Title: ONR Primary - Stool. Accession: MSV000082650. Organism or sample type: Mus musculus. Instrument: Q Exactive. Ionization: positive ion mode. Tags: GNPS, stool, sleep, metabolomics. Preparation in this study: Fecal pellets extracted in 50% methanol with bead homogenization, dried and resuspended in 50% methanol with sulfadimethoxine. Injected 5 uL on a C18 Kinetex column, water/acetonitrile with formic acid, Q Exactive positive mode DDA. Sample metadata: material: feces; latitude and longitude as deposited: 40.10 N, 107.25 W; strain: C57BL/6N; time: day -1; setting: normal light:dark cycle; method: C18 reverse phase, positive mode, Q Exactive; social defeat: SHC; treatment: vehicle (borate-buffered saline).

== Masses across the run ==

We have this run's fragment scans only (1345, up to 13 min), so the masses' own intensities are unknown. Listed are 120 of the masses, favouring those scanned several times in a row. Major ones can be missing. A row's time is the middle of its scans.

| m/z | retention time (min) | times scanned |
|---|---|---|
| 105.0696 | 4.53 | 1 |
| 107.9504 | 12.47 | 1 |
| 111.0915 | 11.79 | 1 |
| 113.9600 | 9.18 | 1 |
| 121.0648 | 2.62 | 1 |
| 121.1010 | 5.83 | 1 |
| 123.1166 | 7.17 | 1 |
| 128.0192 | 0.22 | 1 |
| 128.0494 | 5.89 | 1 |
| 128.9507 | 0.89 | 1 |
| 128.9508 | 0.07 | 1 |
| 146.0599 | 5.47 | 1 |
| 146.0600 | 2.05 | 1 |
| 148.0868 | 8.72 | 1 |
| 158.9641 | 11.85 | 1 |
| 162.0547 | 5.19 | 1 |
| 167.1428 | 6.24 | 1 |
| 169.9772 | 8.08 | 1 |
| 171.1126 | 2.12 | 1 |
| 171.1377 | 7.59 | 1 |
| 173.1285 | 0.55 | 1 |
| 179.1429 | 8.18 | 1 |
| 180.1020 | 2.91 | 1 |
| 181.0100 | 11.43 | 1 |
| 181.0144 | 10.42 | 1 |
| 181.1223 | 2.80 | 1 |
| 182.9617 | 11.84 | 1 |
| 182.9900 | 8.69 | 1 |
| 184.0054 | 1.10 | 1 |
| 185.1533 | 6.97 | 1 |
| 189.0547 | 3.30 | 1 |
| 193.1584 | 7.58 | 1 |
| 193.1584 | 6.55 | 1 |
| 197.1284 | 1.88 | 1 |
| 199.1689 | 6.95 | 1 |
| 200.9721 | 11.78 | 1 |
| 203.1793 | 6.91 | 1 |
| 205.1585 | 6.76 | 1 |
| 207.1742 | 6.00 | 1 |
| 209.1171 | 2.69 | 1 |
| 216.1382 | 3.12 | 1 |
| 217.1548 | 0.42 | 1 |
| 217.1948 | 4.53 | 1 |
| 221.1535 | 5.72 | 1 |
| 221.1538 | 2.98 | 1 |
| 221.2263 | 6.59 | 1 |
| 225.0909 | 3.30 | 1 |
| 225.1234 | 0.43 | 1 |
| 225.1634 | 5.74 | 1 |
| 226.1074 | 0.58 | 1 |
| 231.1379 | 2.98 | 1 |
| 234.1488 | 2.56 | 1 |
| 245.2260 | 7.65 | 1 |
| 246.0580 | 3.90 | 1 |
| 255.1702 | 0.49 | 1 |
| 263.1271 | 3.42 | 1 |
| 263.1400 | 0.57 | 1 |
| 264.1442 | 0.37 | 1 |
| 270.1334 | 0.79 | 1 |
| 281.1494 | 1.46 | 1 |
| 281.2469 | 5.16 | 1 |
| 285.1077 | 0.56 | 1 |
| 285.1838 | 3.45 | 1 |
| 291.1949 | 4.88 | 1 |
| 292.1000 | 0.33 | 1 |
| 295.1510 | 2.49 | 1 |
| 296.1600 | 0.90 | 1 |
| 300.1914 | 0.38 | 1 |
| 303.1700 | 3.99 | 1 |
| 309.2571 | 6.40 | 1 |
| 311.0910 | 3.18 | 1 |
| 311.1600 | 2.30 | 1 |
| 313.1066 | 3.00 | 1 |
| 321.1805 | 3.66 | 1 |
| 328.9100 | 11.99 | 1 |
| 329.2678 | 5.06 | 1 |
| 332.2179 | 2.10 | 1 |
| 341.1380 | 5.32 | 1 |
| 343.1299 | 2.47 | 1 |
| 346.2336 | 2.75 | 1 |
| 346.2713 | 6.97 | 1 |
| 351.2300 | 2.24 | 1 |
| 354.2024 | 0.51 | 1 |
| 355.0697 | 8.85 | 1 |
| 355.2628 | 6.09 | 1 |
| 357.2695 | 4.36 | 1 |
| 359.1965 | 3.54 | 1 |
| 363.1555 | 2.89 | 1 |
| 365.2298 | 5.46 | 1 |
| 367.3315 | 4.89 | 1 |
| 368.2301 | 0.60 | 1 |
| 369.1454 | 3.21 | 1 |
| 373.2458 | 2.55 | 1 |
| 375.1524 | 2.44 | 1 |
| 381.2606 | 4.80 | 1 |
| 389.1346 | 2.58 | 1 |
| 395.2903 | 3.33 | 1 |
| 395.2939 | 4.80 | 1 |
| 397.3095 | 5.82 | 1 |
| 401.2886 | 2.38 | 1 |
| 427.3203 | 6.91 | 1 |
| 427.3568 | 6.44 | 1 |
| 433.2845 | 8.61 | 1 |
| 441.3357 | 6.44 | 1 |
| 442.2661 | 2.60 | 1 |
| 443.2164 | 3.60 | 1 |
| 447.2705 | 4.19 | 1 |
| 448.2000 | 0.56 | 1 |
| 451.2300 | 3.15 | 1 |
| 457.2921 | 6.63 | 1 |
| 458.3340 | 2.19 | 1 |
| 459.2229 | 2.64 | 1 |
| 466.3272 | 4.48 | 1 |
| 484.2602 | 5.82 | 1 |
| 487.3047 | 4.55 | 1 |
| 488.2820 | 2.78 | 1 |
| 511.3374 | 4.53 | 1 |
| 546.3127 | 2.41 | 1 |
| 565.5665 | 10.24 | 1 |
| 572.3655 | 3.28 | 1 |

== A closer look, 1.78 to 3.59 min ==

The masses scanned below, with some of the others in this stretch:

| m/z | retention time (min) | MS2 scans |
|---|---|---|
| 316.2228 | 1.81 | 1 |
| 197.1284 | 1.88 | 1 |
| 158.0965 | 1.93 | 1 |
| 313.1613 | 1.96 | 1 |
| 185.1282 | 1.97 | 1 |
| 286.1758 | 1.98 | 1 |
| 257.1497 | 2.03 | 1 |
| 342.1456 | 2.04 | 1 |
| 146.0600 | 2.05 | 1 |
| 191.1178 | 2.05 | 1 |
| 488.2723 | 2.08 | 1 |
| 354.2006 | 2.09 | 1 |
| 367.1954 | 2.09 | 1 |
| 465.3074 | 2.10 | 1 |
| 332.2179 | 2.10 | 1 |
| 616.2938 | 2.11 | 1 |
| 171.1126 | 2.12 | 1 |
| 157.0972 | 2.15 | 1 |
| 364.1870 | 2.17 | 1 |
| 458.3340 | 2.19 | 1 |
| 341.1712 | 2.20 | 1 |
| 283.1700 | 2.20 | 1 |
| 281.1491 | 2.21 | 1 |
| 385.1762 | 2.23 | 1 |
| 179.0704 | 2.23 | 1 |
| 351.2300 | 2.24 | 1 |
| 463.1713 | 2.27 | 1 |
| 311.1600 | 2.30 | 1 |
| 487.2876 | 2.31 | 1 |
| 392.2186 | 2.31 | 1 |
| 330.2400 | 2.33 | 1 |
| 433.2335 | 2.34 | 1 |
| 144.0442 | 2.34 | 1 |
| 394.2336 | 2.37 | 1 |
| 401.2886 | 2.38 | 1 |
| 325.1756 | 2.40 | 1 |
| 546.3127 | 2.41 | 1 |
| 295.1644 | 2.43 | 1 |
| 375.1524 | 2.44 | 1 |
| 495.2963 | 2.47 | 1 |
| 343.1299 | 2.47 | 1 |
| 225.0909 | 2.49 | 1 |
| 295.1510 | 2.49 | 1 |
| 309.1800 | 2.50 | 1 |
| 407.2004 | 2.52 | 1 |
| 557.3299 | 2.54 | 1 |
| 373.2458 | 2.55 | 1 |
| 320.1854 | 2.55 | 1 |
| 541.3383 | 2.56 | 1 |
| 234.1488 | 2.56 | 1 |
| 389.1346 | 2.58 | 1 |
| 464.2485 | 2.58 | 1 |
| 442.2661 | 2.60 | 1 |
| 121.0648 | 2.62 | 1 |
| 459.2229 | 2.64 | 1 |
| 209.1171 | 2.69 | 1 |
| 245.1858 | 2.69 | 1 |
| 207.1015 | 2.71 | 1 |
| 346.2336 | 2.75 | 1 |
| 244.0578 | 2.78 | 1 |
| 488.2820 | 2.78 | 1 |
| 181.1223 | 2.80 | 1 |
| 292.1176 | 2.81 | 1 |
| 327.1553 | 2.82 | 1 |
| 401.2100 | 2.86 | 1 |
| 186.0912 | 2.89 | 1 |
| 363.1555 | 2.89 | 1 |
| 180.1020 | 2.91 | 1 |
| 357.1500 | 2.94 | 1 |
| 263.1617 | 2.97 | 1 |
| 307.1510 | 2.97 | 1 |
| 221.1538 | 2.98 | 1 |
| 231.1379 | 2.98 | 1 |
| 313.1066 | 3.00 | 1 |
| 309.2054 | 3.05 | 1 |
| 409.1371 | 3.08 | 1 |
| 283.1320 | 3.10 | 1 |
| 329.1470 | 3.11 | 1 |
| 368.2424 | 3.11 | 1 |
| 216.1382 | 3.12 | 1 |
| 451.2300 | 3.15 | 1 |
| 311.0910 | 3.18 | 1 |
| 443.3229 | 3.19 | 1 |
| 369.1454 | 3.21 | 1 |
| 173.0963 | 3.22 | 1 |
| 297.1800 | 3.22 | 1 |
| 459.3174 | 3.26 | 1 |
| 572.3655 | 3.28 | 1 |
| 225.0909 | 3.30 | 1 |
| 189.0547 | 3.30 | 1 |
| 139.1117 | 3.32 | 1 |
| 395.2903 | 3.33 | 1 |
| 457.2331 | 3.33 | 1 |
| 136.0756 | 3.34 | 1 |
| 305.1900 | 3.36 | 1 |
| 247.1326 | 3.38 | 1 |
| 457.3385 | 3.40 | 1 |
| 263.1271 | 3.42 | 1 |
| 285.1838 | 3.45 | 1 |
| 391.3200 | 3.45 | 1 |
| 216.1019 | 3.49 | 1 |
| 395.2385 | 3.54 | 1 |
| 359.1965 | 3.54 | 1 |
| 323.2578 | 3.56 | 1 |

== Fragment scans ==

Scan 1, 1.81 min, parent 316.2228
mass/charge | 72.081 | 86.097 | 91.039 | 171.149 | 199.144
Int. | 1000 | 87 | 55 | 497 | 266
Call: Likely CC(C)C(N)C(=O)NC(C(=O)NC(C(=O)O)C(C)C)C(C)C or a close isomer (C15H29N3O4, [M+H]+).
Assigned peaks: 199.144 = C10H19N2O2+ | 171.149 = C9H19N2O+ | 91.039 = C3H7O3+ | 86.097 = C5H12N+ | 72.081 = C4H10N+

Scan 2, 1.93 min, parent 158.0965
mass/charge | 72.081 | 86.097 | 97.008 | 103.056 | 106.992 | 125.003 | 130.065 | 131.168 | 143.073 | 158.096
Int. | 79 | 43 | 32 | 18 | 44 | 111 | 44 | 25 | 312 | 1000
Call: The ion is C11H12N+. Possibly formed in the source.
Assigned peaks: 158.096 = C11H12N+ (precursor) | 143.073 = C10H9N+• | 130.065 = C9H8N+ (C2H4 lost)

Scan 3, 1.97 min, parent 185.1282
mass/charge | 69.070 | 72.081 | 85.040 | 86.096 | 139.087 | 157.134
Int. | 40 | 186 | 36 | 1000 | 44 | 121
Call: The ion is C9H17N2O2+.
Assigned peaks: 157.134 = C8H17N2O+ (CO lost) | 139.087 = C7H11N2O+ (C2H6O lost) | 86.096 = C5H12N+ (C4H5NO2 lost) | 72.081 = C4H10N+ | 69.070 = C5H9+

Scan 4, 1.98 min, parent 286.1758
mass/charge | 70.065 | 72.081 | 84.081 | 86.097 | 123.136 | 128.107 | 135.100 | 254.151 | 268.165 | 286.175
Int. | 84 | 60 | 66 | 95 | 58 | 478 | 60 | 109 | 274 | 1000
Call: The ion is C13H24N3O4+.
Assigned peaks: 286.175 = C13H24N3O4+ (precursor) | 268.165 = C13H22N3O3+ (H2O lost) | 254.151 = C12H20N3O3+ (CH4O lost) | 128.107 = C7H14NO+ | 86.097 = C5H12N+ | 84.081 = C5H10N+ | 72.081 = C4H10N+ | 70.065 = C4H8N+

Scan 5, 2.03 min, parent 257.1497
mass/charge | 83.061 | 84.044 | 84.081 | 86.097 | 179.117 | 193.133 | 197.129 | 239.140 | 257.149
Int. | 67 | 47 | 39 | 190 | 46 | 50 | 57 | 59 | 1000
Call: Ion formula probably C12H21N2O4+.
Assigned peaks: 257.149 = C12H21N2O4+ (precursor) | 239.140 = C12H19N2O3+ (H2O lost) | 197.129 = C10H17N2O2+ (C2H4O2 lost) | 193.133 = C11H17N2O+ (CH2O2 + H2O lost) | 86.097 = C5H12N+ | 84.081 = C5H10N+ | 84.044 = C4H6NO+ | 83.061 = C4H7N2+

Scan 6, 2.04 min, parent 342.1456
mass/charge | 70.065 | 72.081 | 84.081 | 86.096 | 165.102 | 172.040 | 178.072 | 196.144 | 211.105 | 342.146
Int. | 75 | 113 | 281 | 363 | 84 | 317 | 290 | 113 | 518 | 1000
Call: Low-mass fragments fit 86.096 C5H12N+, 84.081 C5H10N+, 72.081 C4H10N+, 70.065 C4H8N+.

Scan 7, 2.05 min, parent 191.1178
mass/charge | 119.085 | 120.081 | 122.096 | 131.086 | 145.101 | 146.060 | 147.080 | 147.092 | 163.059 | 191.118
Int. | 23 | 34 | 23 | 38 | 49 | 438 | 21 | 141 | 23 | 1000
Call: The ion is C11H15N2O+.
Assigned peaks: 191.118 = C11H15N2O+ (precursor) | 147.092 = C9H11N2+ (C2H4O lost) | 147.080 = C10H11O+ (CH4N2 lost) | 146.060 = C9H8NO+ (C2H7N lost) | 131.086 = C10H11+ (CH4N2O lost) | 122.096 = C8H12N+ (C3H3NO lost) | 120.081 = C8H10N+ (C3H5NO lost) | 119.085 = C9H11+ (C2H4N2O lost)

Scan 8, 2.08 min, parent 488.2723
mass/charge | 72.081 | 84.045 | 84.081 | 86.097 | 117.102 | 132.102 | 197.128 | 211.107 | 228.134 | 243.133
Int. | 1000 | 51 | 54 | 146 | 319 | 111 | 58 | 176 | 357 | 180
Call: The ion is C21H38N5O8+.
Assigned peaks: 243.133 = C11H19N2O4+ | 228.134 = C10H18N3O3+ | 211.107 = C10H15N2O3+ | 197.128 = C10H17N2O2+ | 132.102 = C6H14NO2+ | 117.102 = C5H13N2O+ | 86.097 = C5H12N+ | 84.081 = C5H10N+ | 84.045 = C4H6NO+ | 72.081 = C4H10N+

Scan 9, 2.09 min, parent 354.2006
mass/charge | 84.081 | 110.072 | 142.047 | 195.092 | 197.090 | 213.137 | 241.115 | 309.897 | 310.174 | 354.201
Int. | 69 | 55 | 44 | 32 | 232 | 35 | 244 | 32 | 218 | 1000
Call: Ion C15H29N3NaO5+, likely [M+Na]+ of C15H29N3O5; structure open.
Assigned peaks: 354.201 = C15H29N3NaO5+ (precursor) | 310.174 = C13H25N3NaO4+ (C2H4O lost) | 241.115 = C9H18N2NaO4+ | 197.090 = C7H14N2NaO3+ | 142.047 = C4H9NNaO3+ | 110.072 = C5H8N3+ | 84.081 = C5H10N+

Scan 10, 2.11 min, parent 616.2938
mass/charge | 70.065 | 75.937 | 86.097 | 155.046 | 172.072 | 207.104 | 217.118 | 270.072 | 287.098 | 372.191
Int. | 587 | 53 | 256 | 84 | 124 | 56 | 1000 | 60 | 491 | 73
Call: Ion C25H42N7O11+, likely [M+H]+ of C25H41N7O11; structure open. Class: Peptidomimetics.
Assigned peaks: 372.191 = C20H26N3O4+ | 270.072 = C10H12N3O6+ | 217.118 = C9H17N2O4+ | 172.072 = C6H10N3O3+ | 155.046 = C6H7N2O3+ | 86.097 = C5H12N+ | 70.065 = C4H8N+

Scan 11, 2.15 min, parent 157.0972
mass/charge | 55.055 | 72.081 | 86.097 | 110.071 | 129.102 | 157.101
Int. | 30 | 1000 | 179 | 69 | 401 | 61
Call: The ion is C7H13N2O2+.
Assigned peaks: 129.102 = C6H13N2O+ (CO lost) | 86.097 = C5H12N+ (C2HNO2 lost) | 72.081 = C4H10N+ (C3H3NO2 lost)

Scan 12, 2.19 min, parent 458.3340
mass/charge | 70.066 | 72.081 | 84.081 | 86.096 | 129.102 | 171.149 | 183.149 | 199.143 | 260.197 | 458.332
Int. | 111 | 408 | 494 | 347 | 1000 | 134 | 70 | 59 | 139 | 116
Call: Ion C22H44N5O5+, likely [M+H]+ of C22H43N5O5; structure open.
Assigned peaks: 458.332 = C22H44N5O5+ (precursor) | 260.197 = C12H26N3O3+ | 199.143 = C10H19N2O2+ | 183.149 = C10H19N2O+ | 171.149 = C9H19N2O+ | 129.102 = C6H13N2O+ | 86.096 = C5H12N+ | 84.081 = C5H10N+ | 72.081 = C4H10N+ | 70.066 = C4H8N+

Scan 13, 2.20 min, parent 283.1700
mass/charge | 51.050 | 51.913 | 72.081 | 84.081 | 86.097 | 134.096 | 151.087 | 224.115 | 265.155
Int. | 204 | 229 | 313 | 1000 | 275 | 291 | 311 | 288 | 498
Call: Low-mass fragments fit 134.096 C9H12N+, 86.097 C5H12N+, 84.081 C5H10N+, 72.081 C4H10N+.

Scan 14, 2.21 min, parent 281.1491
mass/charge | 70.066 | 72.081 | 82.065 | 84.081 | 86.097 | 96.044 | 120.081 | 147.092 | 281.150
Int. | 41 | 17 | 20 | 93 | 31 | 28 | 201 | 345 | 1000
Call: The ion is C14H21N2O4+.
Assigned peaks: 281.150 = C14H21N2O4+ (precursor) | 147.092 = C9H11N2+ | 120.081 = C8H10N+ | 96.044 = C5H6NO+ | 86.097 = C5H12N+ | 84.081 = C5H10N+ | 82.065 = C5H8N+ | 72.081 = C4H10N+ | 70.066 = C4H8N+

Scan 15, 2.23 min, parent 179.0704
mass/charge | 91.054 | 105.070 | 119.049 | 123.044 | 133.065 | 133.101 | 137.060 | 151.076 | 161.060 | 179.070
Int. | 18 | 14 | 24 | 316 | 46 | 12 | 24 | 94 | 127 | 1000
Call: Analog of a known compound (O=C1CCc2ccc(O)cc2O1); mass difference +14.0157, +CH2. 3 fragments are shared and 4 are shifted. So [M+H]+ of C10H10O3. The formula is firmer than the structure.
Assigned peaks: 179.070 = C10H11O3+ (precursor) | 161.060 = C10H9O2+ (H2O lost) | 151.076 = C9H11O2+ (CO lost) | 137.060 = C8H9O2+ (C2H2O lost) | 133.065 = C9H9O+ (CH2O2 lost) | 123.044 = C7H7O2+ (C3H4O lost) | 119.049 = C8H7O+ (C2H4O2 lost) | 105.070 = C8H9+ (C2H2O3 lost)

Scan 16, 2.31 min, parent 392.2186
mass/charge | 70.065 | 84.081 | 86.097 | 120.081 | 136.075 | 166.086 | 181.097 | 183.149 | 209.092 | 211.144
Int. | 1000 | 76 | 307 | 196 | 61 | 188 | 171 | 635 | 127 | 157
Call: Ion C20H30N3O5+, likely [M+H]+ of C20H29N3O5; structure open.
Assigned peaks: 211.144 = C11H19N2O2+ | 209.092 = C10H13N2O3+ | 183.149 = C10H19N2O+ | 181.097 = C9H13N2O2+ | 166.086 = C9H12NO2+ | 136.075 = C8H10NO+ | 120.081 = C8H10N+ | 86.097 = C5H12N+ | 84.081 = C5H10N+ | 70.065 = C4H8N+
Chance of each structure for C20H29N3O5 [M+H]+: 0.07 Pro-Ile-Tyr, CCC(C)C(NC(=O)C1CCCN1)C(=O)NC(Cc1ccc(O)cc1)C(=O)O | 0.07 Pro-Leu-Tyr, CC(C)CC(NC(=O)C1CCCN1)C(=O)NC(Cc1ccc(O)cc1)C(=O)O | 0.86 something else

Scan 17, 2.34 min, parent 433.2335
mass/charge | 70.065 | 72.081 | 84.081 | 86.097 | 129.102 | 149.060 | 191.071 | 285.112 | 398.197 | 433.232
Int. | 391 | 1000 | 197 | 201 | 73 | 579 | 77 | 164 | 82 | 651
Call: The ion is C23H33N2O6+.
Assigned peaks: 433.232 = C23H33N2O6+ (precursor) | 398.197 = C23H28NO5+ (H2O + NH3 lost) | 285.112 = C17H17O4+ | 191.071 = C11H11O3+ | 149.060 = C9H9O2+ | 129.102 = C6H13N2O+ | 86.097 = C5H12N+ | 84.081 = C5H10N+ | 72.081 = C4H10N+ | 70.065 = C4H8N+

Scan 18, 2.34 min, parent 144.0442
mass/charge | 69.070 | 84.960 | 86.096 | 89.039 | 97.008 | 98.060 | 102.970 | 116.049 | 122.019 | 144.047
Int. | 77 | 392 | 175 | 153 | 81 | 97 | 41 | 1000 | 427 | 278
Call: The ion is C9H6NO+.
Assigned peaks: 116.049 = C8H6N+ (CO lost) | 89.039 = C7H5+ (C2HNO lost)

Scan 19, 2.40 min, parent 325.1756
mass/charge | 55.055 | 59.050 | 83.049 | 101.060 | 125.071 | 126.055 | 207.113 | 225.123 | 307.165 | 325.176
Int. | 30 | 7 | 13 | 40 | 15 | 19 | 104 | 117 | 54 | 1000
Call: Ion formula probably C16H25N2O5+.
Assigned peaks: 325.176 = C16H25N2O5+ (precursor) | 307.165 = C16H23N2O4+ (H2O lost) | 225.123 = C11H17N2O3+ | 207.113 = C11H15N2O2+ | 126.055 = C6H8NO2+ | 125.071 = C6H9N2O+ | 101.060 = C5H9O2+ | 83.049 = C5H7O+ | 59.050 = C3H7O+ | 55.055 = C4H7+

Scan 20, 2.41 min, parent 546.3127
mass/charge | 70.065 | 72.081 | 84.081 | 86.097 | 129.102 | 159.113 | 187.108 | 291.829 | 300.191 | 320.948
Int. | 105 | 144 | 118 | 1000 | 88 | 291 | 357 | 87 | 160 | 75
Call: Ion C24H44N5O9+, likely [M+H]+ of C24H43N5O9; structure open.
Assigned peaks: 300.191 = C14H26N3O4+ | 187.108 = C8H15N2O3+ | 159.113 = C7H15N2O2+ | 129.102 = C6H13N2O+ | 86.097 = C5H12N+ | 84.081 = C5H10N+ | 72.081 = C4H10N+ | 70.065 = C4H8N+

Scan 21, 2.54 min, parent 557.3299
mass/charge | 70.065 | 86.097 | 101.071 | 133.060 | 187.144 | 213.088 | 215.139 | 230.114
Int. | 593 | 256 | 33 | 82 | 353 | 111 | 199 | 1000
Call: The ion is C25H45N6O8+.
Assigned peaks: 230.114 = C9H16N3O4+ | 215.139 = C10H19N2O3+ | 213.088 = C10H9N6+ | 187.144 = C9H19N2O2+ | 133.060 = C4H9N2O3+ | 86.097 = C5H12N+ | 70.065 = C4H8N+

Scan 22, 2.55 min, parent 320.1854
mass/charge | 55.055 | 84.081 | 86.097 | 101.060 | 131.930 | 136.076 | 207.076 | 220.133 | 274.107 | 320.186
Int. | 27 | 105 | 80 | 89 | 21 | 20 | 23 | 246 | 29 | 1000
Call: The ion is C18H26NO4+.
Assigned peaks: 320.186 = C18H26NO4+ (precursor) | 220.133 = C13H18NO2+ | 136.076 = C8H10NO+ | 101.060 = C5H9O2+ | 86.097 = C5H12N+ | 84.081 = C5H10N+ | 55.055 = C4H7+

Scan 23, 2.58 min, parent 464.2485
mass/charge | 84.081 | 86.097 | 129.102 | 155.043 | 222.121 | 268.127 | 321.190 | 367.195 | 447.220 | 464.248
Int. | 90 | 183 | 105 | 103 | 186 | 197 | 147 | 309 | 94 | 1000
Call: Ion C20H35N5NaO6+, likely [M+Na]+ of C20H35N5O6; structure open.
Assigned peaks: 464.248 = C20H35N5NaO6+ (precursor) | 447.220 = C20H32N4NaO6+ (NH3 lost) | 367.195 = C15H28N4NaO5+ (C5H7NO lost) | 321.190 = C14H26N4NaO3+ | 268.127 = C10H19N3NaO4+ | 222.121 = C9H17N3NaO2+ | 155.043 = C4H8N2NaO3+ | 129.102 = C6H13N2O+ | 86.097 = C5H12N+ | 84.081 = C5H10N+

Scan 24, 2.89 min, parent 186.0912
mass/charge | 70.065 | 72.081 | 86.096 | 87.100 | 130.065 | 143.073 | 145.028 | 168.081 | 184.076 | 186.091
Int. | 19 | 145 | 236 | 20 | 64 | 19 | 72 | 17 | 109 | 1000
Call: Level 4: C12H12NO+.
Assigned peaks: 186.091 = C12H12NO+ (precursor) | 168.081 = C12H10N+ (H2O lost) | 130.065 = C9H8N+ (C3H4O lost) | 70.065 = C4H8N+

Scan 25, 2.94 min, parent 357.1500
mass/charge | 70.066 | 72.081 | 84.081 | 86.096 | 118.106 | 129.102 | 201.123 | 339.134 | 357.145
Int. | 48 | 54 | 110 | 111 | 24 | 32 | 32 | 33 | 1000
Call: Candidate ion formulas, none certain: C12H25N2O10+ 0.62. Assuming C12H25N2O10+: fragment formulas: 201.123 C9H17N2O3+, 129.102 C6H13N2O+, 86.096 C5H12N+, 84.081 C5H10N+, 72.081 C4H10N+, 70.066 C4H8N+.

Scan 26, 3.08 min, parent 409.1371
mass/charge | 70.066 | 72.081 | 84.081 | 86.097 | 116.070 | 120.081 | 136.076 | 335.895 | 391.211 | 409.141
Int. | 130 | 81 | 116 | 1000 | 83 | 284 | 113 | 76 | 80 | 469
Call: Candidate ion formulas, none certain: C20H20F3N2O4+ 0.24. Low-mass fragments fit 136.076 C8H10NO+, 120.081 C8H10N+, 116.070 C5H10NO2+, 86.097 C5H12N+, 84.081 C5H10N+, 72.081 C4H10N+, 70.066 C4H8N+.

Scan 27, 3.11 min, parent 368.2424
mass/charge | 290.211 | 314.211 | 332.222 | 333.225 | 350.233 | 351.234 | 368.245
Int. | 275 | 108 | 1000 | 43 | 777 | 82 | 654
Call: Ion C20H34NO5+, likely [M+H]+ of C20H33NO5; structure open.
Assigned peaks: 368.245 = C20H34NO5+ (precursor) | 350.233 = C20H32NO4+ (H2O lost) | 332.222 = C20H30NO3+ (2 H2O lost) | 314.211 = C20H28NO2+ (3 H2O lost) | 290.211 = C18H28NO2+ (C2H6O3 lost)
Chance of each structure for C20H33NO5 [M+H]+: 0.12 CC1C(O)C=CC2CC(C(O)CCCCCCC(O)CC(=O)O)C=CN21 (in silico) | 0.88 something else

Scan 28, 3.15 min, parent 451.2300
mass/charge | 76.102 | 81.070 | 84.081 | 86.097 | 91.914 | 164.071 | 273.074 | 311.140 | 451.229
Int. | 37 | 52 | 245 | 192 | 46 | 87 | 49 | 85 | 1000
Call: Low-mass fragments fit 86.097 C5H12N+, 84.081 C5H10N+, 81.070 C6H9+.

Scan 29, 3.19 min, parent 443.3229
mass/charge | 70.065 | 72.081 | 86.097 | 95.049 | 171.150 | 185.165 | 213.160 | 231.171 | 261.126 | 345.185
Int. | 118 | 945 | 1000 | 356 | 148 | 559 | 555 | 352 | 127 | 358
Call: Ion C22H43N4O5+, likely [M+H]+ of C22H42N4O5; structure open.
Assigned peaks: 231.171 = C11H23N2O3+ | 213.160 = C11H21N2O2+ | 185.165 = C10H21N2O+ | 171.150 = C9H19N2O+ | 95.049 = C6H7O+ | 86.097 = C5H12N+ | 72.081 = C4H10N+ | 70.065 = C4H8N+

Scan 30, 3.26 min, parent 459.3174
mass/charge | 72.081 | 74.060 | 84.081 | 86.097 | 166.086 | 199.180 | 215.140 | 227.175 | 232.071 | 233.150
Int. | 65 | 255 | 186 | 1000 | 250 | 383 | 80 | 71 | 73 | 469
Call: The ion is C22H43N4O6+. Class: Polypeptides.
Assigned peaks: 233.150 = C10H21N2O4+ | 232.071 = C11H10N3O3+ | 227.175 = C12H23N2O2+ | 215.140 = C10H19N2O3+ | 199.180 = C11H23N2O+ | 166.086 = C9H12NO2+ | 86.097 = C5H12N+ | 84.081 = C5H10N+ | 74.060 = C3H8NO+ | 72.081 = C4H10N+

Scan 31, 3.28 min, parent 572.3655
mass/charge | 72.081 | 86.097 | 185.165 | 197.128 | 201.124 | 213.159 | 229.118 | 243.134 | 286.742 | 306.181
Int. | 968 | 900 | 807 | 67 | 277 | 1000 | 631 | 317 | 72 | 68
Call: Ion formula probably C27H50N5O8+.
Assigned peaks: 306.181 = C16H24N3O3+ | 243.134 = C11H19N2O4+ | 229.118 = C10H17N2O4+ | 213.159 = C11H21N2O2+ | 201.124 = C9H17N2O3+ | 197.128 = C10H17N2O2+ | 185.165 = C10H21N2O+ | 86.097 = C5H12N+ | 72.081 = C4H10N+

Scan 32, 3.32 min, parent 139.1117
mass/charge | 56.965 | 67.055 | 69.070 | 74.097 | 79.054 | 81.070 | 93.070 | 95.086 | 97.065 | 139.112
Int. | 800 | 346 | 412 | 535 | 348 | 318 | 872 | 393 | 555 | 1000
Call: The ion is C9H15O+.
Assigned peaks: 139.112 = C9H15O+ (precursor) | 97.065 = C6H9O+ (C3H6 lost) | 95.086 = C7H11+ (C2H4O lost) | 93.070 = C7H9+ (C2H6O lost) | 81.070 = C6H9+ (C3H6O lost) | 79.054 = C6H7+ (C3H8O lost) | 69.070 = C5H9+ (C4H6O lost) | 67.055 = C5H7+ (C4H8O lost)
Chance of each structure: 0.05 Trans,cis-2,6-Nonadienal, CCC=CCCC=CC=O as [M+H]+ | 0.05 4-Hydroxynonenal, CCCCCC(O)C=CC=O as [M+H-H2O]+ | 0.03 2-prop-2-enylcyclohexan-1-one, C=CCC1CCCCC1=O as [M+H]+ | 0.87 something else

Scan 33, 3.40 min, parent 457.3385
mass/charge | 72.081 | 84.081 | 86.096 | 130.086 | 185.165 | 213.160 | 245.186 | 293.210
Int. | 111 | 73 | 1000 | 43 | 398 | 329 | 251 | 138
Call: Ion C23H45N4O5+, likely [M+H]+ of C23H44N4O5; structure open.
Assigned peaks: 293.210 = C18H29O3+ | 245.186 = C12H25N2O3+ | 213.160 = C11H21N2O2+ | 185.165 = C10H21N2O+ | 130.086 = C6H12NO2+ | 86.096 = C5H12N+ | 84.081 = C5H10N+ | 72.081 = C4H10N+

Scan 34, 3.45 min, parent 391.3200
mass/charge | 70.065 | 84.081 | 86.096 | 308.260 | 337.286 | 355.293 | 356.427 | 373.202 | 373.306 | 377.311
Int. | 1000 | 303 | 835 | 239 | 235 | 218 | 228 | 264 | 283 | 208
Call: Low-mass fragments fit 86.096 C5H12N+, 84.081 C5H10N+, 70.065 C4H8N+.

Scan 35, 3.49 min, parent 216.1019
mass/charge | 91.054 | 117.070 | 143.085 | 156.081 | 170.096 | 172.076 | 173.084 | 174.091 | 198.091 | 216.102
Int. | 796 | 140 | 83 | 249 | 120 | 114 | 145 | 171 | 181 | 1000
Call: The ion is C13H14NO2+.
Assigned peaks: 216.102 = C13H14NO2+ (precursor) | 198.091 = C13H12NO+ (H2O lost) | 174.091 = C11H12NO+ (C2H2O lost) | 173.084 = C11H11NO+• | 172.076 = C11H10NO+ (C2H4O lost) | 170.096 = C12H12N+ (CH2O2 lost) | 156.081 = C11H10N+ (C2H4O2 lost) | 143.085 = C11H11+ (C2H3NO2 lost) | 117.070 = C9H9+ (C4H5NO2 lost) | 91.054 = C7H7+

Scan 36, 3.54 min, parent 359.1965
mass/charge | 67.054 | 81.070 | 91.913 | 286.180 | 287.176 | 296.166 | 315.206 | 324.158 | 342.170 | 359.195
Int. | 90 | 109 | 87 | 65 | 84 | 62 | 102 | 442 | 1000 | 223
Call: The ion is C20H27N2O4+.
Assigned peaks: 359.195 = C20H27N2O4+ (precursor) | 342.170 = C20H24NO4+ (NH3 lost) | 315.206 = C19H27N2O2+ (CO2 lost) | 296.166 = C19H22NO2+ (CH5NO2 lost) | 287.176 = C17H23N2O2+ (C3H4O2 lost) | 286.180 = C18H24NO2+ (C2H3NO2 lost) | 81.070 = C6H9+ | 67.054 = C5H7+

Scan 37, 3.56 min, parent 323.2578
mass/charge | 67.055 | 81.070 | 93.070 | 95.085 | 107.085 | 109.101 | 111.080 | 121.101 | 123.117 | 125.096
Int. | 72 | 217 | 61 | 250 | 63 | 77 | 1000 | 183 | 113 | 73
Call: The ion is C20H35O3+.
Assigned peaks: 125.096 = C8H13O+ | 123.117 = C9H15+ | 121.101 = C9H13+ | 111.080 = C7H11O+ | 109.101 = C8H13+ | 107.085 = C8H11+ | 95.085 = C7H11+ | 93.070 = C7H9+ | 81.070 = C6H9+ | 67.055 = C5H7+

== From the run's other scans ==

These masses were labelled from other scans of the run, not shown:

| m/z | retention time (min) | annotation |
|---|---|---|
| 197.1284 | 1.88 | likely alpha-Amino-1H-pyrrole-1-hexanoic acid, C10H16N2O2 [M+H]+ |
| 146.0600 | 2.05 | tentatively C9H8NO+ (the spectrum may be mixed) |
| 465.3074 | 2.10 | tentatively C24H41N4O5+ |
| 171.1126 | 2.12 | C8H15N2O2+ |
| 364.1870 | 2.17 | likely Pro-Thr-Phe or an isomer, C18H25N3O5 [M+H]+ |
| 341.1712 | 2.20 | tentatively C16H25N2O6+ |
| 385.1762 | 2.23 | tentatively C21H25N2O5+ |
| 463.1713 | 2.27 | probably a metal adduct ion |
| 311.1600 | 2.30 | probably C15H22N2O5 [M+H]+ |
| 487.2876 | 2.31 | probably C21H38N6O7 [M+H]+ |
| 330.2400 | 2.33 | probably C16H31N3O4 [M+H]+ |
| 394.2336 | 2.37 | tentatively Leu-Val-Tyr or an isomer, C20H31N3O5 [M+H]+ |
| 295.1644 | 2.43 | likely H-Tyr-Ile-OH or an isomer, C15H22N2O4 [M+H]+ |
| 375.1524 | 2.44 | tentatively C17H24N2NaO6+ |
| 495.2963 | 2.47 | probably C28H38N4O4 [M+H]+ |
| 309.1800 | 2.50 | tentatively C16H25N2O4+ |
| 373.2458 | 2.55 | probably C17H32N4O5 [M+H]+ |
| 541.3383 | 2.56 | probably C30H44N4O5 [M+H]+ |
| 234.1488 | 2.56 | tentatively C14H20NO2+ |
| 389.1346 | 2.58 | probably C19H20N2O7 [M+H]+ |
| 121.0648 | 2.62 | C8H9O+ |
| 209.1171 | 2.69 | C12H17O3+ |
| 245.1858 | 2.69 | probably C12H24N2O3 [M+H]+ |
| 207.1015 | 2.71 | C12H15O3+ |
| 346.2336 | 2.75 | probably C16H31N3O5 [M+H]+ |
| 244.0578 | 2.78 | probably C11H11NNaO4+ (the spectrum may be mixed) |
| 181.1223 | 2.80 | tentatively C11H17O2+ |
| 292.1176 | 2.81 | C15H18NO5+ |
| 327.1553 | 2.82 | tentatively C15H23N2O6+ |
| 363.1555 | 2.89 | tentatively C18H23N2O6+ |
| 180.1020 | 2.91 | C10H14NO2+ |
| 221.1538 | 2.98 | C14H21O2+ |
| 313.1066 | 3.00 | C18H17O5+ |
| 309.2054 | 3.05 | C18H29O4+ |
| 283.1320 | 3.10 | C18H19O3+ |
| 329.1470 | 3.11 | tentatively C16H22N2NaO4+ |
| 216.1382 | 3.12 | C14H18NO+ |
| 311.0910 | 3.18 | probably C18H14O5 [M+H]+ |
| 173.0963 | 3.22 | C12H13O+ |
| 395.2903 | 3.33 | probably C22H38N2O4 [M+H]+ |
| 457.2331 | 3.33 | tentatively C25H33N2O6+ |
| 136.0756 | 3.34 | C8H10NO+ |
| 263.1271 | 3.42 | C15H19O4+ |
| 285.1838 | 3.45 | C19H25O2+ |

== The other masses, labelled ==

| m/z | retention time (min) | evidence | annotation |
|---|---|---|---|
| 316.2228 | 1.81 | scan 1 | likely CC(C)C(N)C(=O)NC(C(=O)NC(C(=O)O)C(C)C)C(C)C or an isomer, C15H29N3O4 [M+H]+ |
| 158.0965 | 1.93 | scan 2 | C11H12N+ |
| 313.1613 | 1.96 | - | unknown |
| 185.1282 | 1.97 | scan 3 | C9H17N2O2+ |
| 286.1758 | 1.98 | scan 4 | C13H24N3O4+ |
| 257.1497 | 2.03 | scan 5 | tentatively C12H21N2O4+ |
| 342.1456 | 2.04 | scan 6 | unknown |
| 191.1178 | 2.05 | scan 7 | C11H15N2O+ |
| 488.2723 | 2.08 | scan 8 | C21H38N5O8+ |
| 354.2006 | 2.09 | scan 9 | probably C15H29N3O5 [M+Na]+ |
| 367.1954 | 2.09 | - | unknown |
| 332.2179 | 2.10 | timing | probably [M+H]+ of the molecule that gives 354.2006 (C15H29N3O5) |
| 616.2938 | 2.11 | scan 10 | probably C25H41N7O11 [M+H]+ |
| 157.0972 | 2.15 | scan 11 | C7H13N2O2+ |
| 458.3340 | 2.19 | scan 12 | probably C22H43N5O5 [M+H]+ |
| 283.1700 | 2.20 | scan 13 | unknown |
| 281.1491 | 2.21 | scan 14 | C14H21N2O4+ |
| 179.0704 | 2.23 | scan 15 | probably C10H10O3 [M+H]+ |
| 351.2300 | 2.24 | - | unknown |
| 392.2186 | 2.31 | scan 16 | probably C20H29N3O5 [M+H]+ |
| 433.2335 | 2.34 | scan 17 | C23H33N2O6+ |
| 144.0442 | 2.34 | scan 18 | C9H6NO+ |
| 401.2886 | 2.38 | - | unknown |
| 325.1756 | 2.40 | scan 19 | tentatively C16H25N2O5+ |
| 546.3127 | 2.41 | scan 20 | probably C24H43N5O9 [M+H]+ |
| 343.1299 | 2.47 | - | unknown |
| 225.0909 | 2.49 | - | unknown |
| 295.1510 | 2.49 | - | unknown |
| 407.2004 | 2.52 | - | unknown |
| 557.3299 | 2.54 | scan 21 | C25H45N6O8+ |
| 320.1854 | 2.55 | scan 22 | C18H26NO4+ |
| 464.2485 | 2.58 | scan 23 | probably C20H35N5O6 [M+Na]+ |
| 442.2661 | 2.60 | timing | probably [M+H]+ of the molecule that gives 464.2485 (C20H35N5O6) |
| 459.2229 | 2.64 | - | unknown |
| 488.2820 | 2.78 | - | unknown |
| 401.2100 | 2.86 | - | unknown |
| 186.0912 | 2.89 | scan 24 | C12H12NO+ |
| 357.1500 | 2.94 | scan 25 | unknown |
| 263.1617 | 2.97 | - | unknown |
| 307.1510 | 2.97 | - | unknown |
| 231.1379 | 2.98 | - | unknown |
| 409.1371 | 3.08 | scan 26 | unknown |
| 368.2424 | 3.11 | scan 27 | probably C20H33NO5 [M+H]+ |
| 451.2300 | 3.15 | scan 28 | unknown |
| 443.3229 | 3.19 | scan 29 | probably C22H42N4O5 [M+H]+ |
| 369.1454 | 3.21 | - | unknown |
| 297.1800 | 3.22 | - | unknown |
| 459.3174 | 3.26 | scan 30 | C22H43N4O6+ |
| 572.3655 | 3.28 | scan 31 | tentatively C27H50N5O8+ |
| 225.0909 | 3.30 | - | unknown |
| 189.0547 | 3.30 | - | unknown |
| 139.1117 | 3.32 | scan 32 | C9H15O+ |
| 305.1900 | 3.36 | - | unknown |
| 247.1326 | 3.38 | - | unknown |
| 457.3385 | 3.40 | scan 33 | probably C23H44N4O5 [M+H]+ |
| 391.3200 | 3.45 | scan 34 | unknown |
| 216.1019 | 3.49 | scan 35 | C13H14NO2+ |
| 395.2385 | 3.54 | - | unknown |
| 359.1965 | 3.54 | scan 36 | C20H27N2O4+ |
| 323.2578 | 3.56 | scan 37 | C20H35O3+ |

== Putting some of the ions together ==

- At 2.09 min, 2 masses probably come from one molecule, C15H29N3O5: 354.2006 [M+Na]+ and 332.2179 [M+H]+.
- At 2.58 min, 2 masses probably come from one molecule, C20H35N5O6: 464.2485 [M+Na]+ and 442.2661 [M+H]+.